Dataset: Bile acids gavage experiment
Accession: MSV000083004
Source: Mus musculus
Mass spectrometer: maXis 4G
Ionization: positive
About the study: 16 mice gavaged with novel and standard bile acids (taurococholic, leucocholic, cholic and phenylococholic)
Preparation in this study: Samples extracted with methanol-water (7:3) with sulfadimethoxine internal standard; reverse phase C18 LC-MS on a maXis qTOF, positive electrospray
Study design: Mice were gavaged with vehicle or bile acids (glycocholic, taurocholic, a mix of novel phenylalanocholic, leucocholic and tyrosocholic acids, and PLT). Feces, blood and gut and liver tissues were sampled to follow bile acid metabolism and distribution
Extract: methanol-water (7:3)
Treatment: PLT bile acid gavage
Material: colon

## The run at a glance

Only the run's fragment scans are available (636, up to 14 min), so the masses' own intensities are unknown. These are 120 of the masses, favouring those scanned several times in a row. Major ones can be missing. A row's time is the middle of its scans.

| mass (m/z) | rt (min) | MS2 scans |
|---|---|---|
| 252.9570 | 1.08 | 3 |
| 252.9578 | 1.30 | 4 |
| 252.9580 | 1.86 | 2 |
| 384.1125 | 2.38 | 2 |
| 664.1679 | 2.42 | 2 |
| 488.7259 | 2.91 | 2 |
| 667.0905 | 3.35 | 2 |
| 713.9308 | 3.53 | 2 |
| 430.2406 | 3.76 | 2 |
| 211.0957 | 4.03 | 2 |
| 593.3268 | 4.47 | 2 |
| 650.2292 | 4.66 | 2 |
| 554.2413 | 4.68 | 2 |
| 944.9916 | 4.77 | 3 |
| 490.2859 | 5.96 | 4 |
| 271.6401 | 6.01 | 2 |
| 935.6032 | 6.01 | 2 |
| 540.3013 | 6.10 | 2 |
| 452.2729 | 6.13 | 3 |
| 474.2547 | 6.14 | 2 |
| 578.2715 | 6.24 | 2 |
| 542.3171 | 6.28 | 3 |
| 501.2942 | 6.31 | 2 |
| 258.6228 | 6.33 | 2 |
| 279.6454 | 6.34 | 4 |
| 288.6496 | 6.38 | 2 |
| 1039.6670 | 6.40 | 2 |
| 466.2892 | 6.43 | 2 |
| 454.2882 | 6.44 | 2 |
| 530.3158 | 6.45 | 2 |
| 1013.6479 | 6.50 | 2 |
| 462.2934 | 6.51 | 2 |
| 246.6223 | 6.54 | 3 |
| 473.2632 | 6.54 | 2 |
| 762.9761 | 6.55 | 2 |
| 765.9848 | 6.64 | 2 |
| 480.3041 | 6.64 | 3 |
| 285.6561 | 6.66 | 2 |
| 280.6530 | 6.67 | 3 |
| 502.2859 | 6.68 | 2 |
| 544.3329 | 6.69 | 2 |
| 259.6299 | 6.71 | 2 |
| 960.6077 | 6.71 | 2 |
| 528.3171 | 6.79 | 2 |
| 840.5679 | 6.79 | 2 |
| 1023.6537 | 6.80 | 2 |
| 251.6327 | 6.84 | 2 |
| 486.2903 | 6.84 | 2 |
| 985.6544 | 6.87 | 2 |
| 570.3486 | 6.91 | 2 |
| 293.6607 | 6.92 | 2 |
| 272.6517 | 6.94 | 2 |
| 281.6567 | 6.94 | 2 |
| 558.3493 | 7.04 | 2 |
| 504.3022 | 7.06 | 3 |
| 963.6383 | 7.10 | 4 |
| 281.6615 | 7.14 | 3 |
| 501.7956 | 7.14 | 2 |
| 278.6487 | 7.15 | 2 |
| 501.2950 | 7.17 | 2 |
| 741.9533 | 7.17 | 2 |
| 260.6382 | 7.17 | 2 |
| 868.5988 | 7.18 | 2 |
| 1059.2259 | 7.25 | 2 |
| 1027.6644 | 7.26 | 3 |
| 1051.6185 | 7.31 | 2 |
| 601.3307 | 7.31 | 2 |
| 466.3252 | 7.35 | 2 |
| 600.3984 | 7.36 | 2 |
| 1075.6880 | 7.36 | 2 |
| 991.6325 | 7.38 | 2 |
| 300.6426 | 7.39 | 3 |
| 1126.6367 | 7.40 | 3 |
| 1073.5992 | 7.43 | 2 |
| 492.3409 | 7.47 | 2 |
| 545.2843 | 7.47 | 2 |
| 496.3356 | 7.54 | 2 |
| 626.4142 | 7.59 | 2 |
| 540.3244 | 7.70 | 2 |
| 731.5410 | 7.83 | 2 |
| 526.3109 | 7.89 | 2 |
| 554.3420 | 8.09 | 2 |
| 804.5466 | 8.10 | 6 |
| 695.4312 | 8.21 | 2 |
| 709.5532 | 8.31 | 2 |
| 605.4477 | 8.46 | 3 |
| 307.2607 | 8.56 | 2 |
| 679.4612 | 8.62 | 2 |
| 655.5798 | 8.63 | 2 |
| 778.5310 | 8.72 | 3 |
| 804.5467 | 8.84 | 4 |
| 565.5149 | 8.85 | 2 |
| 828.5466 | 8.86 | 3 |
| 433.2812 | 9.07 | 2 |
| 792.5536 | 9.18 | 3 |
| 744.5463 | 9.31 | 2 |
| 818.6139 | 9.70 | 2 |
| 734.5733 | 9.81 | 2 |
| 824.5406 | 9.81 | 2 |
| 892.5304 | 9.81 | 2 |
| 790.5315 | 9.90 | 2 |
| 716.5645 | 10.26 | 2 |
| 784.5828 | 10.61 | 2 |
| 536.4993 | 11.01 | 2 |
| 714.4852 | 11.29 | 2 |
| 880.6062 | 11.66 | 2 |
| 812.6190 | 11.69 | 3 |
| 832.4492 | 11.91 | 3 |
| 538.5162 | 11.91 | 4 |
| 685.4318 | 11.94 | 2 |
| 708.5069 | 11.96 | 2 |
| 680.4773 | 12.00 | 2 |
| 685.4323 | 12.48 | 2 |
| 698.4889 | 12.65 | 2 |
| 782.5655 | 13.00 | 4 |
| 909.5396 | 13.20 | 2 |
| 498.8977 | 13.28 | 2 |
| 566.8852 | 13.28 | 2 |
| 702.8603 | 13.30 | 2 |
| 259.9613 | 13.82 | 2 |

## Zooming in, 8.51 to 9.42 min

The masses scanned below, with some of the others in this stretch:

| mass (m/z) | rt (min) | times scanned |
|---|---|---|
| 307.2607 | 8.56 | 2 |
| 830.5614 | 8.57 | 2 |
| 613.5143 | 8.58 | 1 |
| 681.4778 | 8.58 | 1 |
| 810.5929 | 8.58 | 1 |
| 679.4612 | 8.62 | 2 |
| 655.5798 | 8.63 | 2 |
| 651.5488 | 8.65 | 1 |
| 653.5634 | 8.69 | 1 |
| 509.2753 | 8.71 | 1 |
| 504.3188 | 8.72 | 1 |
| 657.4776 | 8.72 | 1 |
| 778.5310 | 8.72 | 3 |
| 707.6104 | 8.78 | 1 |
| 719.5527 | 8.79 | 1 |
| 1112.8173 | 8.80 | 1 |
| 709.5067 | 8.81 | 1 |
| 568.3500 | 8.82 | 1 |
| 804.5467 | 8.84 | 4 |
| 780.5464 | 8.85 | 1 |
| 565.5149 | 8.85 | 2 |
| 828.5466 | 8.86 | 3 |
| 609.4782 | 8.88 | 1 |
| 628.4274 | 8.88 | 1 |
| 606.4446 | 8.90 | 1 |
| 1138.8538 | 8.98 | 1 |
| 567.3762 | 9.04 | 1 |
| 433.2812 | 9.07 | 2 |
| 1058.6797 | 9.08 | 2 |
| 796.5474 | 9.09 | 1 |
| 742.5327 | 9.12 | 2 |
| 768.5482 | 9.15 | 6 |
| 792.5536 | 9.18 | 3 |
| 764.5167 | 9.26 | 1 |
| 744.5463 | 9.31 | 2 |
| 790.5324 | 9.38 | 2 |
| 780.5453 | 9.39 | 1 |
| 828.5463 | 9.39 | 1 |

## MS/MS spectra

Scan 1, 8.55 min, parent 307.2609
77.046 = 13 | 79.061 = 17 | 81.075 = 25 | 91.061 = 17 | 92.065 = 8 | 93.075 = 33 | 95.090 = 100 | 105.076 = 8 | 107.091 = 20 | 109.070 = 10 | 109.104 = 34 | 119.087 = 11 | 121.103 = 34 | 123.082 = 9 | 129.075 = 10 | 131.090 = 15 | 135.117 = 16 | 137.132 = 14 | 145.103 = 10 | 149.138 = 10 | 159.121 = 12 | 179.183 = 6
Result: Ion C20H35O2+, likely [M+H]+ of C20H34O2; structure open. Much of the strong signal is not assigned to this ion.

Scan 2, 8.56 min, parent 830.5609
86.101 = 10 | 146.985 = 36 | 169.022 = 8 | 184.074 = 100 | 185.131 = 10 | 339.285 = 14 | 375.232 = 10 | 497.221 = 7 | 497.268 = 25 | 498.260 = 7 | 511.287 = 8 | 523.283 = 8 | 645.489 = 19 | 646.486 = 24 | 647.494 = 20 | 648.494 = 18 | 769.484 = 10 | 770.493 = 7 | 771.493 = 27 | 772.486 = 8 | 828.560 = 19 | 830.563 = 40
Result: Ion C48H81NO8P+, likely [M]+ of C48H81NO8P; structure open. Confidence 0.70.
Assigned peaks:
- 647.494 C42H65NO4+•
- 645.489 C43H65O4+
- 523.283 C28H44O7P+
- 497.268 C26H42O7P+
- 375.232 C26H31O2+
- 146.985 C4H4O4P+

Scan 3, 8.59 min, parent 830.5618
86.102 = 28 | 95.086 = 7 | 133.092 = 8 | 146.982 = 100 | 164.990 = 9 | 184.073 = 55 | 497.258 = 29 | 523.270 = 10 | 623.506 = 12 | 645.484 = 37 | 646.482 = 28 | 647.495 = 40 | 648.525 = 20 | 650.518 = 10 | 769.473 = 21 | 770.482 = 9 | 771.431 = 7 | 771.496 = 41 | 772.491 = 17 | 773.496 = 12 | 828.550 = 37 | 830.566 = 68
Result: Best ion formula, uncertain: C48H81NO8P+.

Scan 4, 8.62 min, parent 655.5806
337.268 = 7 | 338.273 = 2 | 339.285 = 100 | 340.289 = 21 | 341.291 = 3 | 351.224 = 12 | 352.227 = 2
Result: Best ion formula, uncertain: C38H80NaO6+. A better scan would help confirm this.

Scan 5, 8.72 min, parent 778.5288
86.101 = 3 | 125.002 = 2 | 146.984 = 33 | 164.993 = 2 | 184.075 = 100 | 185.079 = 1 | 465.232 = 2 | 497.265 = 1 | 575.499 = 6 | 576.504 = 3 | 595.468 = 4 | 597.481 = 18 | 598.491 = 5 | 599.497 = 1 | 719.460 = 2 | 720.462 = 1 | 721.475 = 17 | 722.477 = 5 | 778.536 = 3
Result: Ion C44H77NO8P+, likely [M+H]+ of C44H76NO8P; structure open. Confidence 0.90. Likely class: Glycerophospholipids.
Assigned peaks:
- 778.536 C44H77NO8P+ precursor
- 146.984 C4H4O4P+

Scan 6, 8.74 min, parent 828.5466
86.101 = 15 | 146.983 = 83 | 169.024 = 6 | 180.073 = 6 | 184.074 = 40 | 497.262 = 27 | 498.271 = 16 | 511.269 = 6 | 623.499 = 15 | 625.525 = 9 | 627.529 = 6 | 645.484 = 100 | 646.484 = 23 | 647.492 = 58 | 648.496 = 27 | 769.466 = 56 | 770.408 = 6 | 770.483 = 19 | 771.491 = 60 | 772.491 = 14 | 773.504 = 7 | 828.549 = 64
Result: A weak lead: PC 38:6, C46H80NO8P, [M+Na]+. A better scan would help confirm this. Confidence 0.61.
Assigned peaks:
- 828.549 C46H80NNaO8P+ precursor
- 772.491 C42H72NNaO8P+ (C4H8 lost)
- 645.484 C34H71NaO7P+

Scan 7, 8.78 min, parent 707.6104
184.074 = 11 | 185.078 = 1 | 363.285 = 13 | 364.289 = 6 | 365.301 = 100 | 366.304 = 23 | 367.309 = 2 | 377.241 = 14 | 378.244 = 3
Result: Composition C42H84NaO6+; not identified further. A better scan would help confirm this.

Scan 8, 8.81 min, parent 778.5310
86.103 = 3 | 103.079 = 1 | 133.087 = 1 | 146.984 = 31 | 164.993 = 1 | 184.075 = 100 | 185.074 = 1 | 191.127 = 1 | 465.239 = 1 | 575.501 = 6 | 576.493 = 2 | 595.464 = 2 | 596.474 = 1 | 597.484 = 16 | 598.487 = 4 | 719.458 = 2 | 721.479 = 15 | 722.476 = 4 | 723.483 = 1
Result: Ion C44H77NO8P+, likely [M+H]+ of C44H76NO8P; structure open. Confidence 0.90. Likely class: Glycerophospholipids.
Assigned peaks:
- 722.476 C40H69NO8P+ (C4H8 lost)
- 146.984 C4H4O4P+

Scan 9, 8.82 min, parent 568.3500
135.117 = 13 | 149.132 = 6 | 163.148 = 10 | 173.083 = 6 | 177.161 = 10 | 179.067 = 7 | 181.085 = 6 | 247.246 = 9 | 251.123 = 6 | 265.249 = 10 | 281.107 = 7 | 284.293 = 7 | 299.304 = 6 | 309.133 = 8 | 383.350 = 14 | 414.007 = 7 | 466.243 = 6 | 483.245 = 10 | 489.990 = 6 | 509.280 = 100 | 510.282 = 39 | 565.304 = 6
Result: No confident formula. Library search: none.

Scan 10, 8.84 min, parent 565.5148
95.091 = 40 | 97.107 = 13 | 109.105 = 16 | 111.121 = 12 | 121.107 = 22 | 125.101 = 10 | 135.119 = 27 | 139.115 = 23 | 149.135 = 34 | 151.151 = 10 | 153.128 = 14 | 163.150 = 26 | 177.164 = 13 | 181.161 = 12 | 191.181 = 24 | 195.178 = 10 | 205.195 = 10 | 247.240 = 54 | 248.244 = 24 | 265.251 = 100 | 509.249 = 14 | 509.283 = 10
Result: Composition C36H69O4+; not identified further. A better scan would help confirm this. Much of the strong signal is not assigned to this ion.

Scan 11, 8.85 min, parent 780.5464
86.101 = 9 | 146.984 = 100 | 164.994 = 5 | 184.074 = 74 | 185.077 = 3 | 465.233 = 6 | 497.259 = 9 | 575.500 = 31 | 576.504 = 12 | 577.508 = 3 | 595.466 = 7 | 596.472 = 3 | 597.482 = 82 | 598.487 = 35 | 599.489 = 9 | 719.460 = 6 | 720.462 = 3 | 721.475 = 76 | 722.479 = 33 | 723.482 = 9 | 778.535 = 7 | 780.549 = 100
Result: A weak lead: PC 34:2, C42H80NO8P, [M+Na]+. Confidence 0.60.
Assigned peaks:
- 780.549 C42H80NNaO8P+ precursor
- 146.984 C4H4O4P+

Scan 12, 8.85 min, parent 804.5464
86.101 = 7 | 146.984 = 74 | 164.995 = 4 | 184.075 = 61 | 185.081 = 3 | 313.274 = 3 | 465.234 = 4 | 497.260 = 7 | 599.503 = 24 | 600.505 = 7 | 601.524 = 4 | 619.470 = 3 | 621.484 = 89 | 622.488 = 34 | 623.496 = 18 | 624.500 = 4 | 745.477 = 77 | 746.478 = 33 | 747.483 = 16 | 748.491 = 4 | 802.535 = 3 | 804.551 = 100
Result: Composition C44H80NNaO8P+; not identified further. Confidence 0.98. Likely class: Glycerophospholipids.
Assigned peaks:
- 804.551 C44H80NNaO8P+ precursor
- 745.477 C41H71NaO8P+ (C3H9N lost)
- 146.984 C4H4O4P+

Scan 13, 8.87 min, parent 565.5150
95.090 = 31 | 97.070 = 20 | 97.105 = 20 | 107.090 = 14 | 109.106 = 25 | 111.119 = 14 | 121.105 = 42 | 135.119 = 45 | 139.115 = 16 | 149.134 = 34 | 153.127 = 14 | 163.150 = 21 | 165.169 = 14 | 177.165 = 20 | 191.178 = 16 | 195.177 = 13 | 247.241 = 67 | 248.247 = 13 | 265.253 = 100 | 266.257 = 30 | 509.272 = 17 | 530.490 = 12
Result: Best ion formula, uncertain: C36H69O4+. A better scan would help confirm this. Much of the strong signal is not assigned to this ion.

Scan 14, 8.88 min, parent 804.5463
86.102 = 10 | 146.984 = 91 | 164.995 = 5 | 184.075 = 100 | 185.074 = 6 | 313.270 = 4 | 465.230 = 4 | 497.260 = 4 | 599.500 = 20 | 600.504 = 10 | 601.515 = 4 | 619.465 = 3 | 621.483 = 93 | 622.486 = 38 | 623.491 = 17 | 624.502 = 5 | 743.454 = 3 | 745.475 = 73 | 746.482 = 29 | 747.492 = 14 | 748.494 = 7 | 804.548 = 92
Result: Composition C44H80NNaO8P+; not identified further.

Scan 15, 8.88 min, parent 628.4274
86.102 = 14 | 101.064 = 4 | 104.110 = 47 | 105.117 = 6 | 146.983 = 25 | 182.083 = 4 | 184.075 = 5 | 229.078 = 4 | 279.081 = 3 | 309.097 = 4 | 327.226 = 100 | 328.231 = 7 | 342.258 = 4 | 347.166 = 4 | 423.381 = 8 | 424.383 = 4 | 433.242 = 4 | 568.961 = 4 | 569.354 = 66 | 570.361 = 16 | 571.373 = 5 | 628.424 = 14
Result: Composition C32H64NNaO7P+; not identified further.

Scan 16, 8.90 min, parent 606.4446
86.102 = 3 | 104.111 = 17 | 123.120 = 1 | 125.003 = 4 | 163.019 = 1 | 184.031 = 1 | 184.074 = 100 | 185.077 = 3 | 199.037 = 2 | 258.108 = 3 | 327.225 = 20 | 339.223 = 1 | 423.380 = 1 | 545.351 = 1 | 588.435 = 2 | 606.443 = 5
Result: A weak lead: LPC 24:1, C32H64NO7P, [M+H]+. Confidence 0.58.

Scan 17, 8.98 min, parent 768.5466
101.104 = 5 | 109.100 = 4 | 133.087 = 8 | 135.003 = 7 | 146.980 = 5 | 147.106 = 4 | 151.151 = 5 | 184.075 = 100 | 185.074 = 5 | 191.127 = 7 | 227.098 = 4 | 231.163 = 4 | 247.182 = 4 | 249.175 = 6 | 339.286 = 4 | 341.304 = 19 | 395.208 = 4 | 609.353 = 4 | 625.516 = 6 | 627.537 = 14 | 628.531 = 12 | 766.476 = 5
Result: Ion C43H79NO8P+, likely [M+H]+ of C43H78NO8P; structure open. Confidence 0.97. Likely class: Glycerophospholipids.
Assigned peaks:
- 628.531 C40H70NO4+
- 627.537 C41H71O4+
- 625.516 C34H74O7P+

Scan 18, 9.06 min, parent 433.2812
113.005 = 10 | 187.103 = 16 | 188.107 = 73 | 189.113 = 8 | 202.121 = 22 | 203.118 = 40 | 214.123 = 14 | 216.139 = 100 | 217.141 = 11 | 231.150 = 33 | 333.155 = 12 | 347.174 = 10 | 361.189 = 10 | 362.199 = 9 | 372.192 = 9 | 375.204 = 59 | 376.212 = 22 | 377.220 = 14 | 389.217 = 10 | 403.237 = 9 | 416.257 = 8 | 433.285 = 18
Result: [M+H]+ of C28H36N2O2, probably CCOc1ccc2c(c1)C(C)=CC(C)(C)N2c1cc(OCC)cc2c1NC(C)(C)C=C2C. Confidence 0.75. Likely class: Quinolines and derivatives. A better scan would help confirm this.
Structure candidates for C28H36N2O2 [M+H]+, most likely first:
- CCOc1ccc2c(c1)C(C)=CC(C)(C)N2c1cc(OCC)cc2c1NC(C)(C)C=C2C: 75%
- something else: 25%
Assigned peaks:
- 433.285 C28H37N2O2+ precursor
- 231.150 C14H19N2O+
- 216.139 C14H18NO+
- 214.123 C14H16NO+
- 203.118 C12H15N2O+
- 188.107 C12H14NO+

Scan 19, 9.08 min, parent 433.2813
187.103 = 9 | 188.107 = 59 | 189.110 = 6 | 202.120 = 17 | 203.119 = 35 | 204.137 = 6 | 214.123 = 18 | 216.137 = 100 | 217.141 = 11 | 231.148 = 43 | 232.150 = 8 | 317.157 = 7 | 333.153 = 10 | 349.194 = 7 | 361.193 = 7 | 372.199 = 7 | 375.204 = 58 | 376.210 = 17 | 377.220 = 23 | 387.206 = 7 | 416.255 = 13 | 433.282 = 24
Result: Composition C28H37N2O2+; not identified further. A better scan would help confirm this.

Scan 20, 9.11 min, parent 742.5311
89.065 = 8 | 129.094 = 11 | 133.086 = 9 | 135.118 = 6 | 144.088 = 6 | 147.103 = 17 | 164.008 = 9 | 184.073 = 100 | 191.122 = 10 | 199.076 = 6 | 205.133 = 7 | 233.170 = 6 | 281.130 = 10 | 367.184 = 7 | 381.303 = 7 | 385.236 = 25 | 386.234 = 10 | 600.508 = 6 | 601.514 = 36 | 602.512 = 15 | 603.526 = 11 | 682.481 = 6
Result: Best ion formula, uncertain: C41H77NO8P+. Confidence 0.80. Likely class: Glycerophospholipids.
Assigned peaks:
- 682.481 C38H69NO7P+ (C3H8O lost)
- 386.234 C23H32NO4+
- 385.236 C17H38O7P+
- 281.130 C15H22O3P+
- 199.076 C13H11O2+
- 147.103 C7H15O3+
- 135.118 C10H15+

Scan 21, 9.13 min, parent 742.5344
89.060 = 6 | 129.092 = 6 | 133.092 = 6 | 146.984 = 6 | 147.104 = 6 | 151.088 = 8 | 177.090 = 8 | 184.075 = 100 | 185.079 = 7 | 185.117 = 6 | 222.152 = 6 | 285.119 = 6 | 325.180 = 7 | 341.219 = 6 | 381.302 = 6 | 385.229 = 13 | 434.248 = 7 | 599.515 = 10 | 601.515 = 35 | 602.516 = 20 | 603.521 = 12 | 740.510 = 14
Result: Best ion formula, uncertain: C41H77NO8P+. A better scan would help confirm this.

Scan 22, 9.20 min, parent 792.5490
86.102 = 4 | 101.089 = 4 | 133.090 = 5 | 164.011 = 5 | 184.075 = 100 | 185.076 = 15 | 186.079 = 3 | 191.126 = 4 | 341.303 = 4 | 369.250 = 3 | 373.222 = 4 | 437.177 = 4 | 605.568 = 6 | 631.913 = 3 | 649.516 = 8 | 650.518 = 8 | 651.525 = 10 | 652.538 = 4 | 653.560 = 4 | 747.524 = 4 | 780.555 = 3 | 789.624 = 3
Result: Composition C45H79NO8P+; not identified further. A better scan would help confirm this.

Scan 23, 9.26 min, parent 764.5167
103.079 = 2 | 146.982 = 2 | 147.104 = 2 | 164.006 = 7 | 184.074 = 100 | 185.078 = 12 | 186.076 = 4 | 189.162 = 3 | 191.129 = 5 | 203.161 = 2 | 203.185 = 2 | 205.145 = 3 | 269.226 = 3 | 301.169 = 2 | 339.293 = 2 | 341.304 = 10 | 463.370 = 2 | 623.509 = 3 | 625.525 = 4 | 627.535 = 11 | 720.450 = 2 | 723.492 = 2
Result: Composition C43H75NO8P+; not identified further. Confidence 0.97. Likely class: Glycerophospholipids. A better scan would help confirm this.
Assigned peaks:
- 627.535 C41H71O4+

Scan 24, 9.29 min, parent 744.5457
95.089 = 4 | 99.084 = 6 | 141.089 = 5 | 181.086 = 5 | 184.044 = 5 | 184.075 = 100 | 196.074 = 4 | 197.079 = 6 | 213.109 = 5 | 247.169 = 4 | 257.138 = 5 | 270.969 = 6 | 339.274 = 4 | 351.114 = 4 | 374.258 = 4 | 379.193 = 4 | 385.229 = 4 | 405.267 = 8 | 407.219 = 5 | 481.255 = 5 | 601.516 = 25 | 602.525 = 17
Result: Ion C41H79NO8P+, likely [M+H]+ of C41H78NO8P; structure open. Confidence 0.91. Likely class: Glycerophospholipids. A better scan would help confirm this.
Assigned peaks:
- 407.219 C19H36O7P+
- 196.074 C6H15NO4P+
- 181.086 C10H13O3+

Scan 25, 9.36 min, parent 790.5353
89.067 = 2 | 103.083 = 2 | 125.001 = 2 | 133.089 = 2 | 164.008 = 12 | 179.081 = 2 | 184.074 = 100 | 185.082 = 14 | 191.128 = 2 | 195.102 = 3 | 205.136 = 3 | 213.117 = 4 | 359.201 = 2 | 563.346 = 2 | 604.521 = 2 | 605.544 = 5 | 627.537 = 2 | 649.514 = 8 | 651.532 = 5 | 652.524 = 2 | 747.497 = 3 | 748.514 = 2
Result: Best ion formula, uncertain: C45H77NO8P+. Confidence 0.71. Likely class: Glycerophospholipids.
Assigned peaks:
- 185.082 C9H13O4+

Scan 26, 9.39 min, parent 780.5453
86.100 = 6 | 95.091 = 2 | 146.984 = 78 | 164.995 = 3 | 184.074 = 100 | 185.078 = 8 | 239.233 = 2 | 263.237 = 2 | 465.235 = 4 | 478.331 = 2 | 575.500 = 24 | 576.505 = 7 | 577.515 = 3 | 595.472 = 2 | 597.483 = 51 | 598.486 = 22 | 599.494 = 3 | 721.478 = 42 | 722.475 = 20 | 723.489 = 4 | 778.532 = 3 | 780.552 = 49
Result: Best ion formula, uncertain: C42H80NNaO8P+. Confidence 0.62. Likely class: Glycerophospholipids.
Assigned peaks:
- 780.552 C42H80NNaO8P+ precursor
- 722.475 C38H70NNaO8P+ (C4H10 lost)
- 721.478 C39H71NaO8P+ (C3H9N lost)
- 146.984 C4H4O4P+

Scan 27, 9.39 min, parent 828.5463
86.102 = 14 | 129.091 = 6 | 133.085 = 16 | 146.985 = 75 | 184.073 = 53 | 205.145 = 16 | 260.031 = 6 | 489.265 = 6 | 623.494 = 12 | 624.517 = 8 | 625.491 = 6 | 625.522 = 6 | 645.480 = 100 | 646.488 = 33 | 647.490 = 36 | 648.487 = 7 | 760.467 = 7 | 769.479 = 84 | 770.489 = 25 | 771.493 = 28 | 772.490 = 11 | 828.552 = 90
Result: A weak lead: PC 40:9, C48H78NO8P, [M+H]+. Confidence 0.56.
Assigned peaks:
- 828.552 C48H79NO8P+ precursor
- 772.490 C44H71NO8P+ (C4H8 lost)
- 770.489 C45H71O8P+•
- 623.494 C40H65NO4+•
- 205.145 C10H21O4+
- 146.985 C4H4O4P+
- 129.091 C7H13O2+

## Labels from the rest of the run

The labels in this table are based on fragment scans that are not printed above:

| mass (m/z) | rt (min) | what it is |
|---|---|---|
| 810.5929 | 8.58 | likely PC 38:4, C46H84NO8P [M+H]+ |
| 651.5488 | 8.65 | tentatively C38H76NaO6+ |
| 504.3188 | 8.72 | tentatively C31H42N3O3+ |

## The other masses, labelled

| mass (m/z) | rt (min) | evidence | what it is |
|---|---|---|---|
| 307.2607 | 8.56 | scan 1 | probably C20H34O2 [M+H]+ (the spectrum may be mixed) |
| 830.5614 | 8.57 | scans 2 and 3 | probably C48H81NO8P [M]+ |
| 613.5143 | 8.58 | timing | probably [2M+H]+ of the molecule that gives 307.2607 (C20H34O2) |
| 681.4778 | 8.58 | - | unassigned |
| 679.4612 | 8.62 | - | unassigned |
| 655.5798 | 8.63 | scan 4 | tentatively C38H80NaO6+ |
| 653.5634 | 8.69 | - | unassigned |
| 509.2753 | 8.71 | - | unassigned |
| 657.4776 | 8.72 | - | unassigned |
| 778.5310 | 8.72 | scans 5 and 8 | probably C44H76NO8P [M+H]+ |
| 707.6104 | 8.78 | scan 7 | probably C42H84NaO6+ |
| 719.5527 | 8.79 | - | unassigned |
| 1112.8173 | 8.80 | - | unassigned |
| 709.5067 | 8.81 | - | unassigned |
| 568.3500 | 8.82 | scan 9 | unassigned |
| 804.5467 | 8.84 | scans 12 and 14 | C44H80NNaO8P+ |
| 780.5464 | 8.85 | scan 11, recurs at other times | tentatively PC 34:2, C42H80NO8P [M+Na]+ (perhaps background, or a peak's tail) |
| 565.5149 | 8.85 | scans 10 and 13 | probably C36H69O4+ (the spectrum may be mixed) |
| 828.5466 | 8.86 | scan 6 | tentatively PC 38:6, C46H80NO8P [M+Na]+ |
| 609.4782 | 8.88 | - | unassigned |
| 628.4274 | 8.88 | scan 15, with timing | probably [M+Na]+ of the molecule that gives 606.4446 (tentatively LPC 24:1) |
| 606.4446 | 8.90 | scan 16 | tentatively LPC 24:1, C32H64NO7P [M+H]+ |
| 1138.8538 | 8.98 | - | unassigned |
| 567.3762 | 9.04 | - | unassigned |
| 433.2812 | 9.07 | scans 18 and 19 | likely CCOc1ccc2c(c1)C(C)=CC(C)(C)N2c1cc(OCC)cc2c1NC(C)(C)C=C2C, C28H36N2O2 [M+H]+, usually a lab contaminant |
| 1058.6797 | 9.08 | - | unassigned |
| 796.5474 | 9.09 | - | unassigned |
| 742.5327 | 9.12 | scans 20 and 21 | tentatively C41H77NO8P+ |
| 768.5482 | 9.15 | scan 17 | probably C43H78NO8P [M+H]+ |
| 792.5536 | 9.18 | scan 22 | probably C45H79NO8P+ |
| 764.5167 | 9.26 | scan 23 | probably C43H75NO8P+ |
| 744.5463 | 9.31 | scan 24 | probably C41H78NO8P [M+H]+ |
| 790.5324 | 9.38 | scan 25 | tentatively C45H77NO8P+ |
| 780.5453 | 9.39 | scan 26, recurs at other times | tentatively C42H80NNaO8P+ (perhaps background, or a peak's tail) |
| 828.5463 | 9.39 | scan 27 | tentatively PC 40:9, C48H78NO8P [M+H]+ |

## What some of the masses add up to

- At 8.56 min, 2 masses probably come from one molecule, C20H34O2: 307.2607 [M+H]+ and 613.5143 [2M+H]+.
- At 8.90 min, 2 masses probably come from one molecule, tentatively LPC 24:1 (C32H64NO7P): 606.4446 [M+H]+ and 628.4274 [M+Na]+.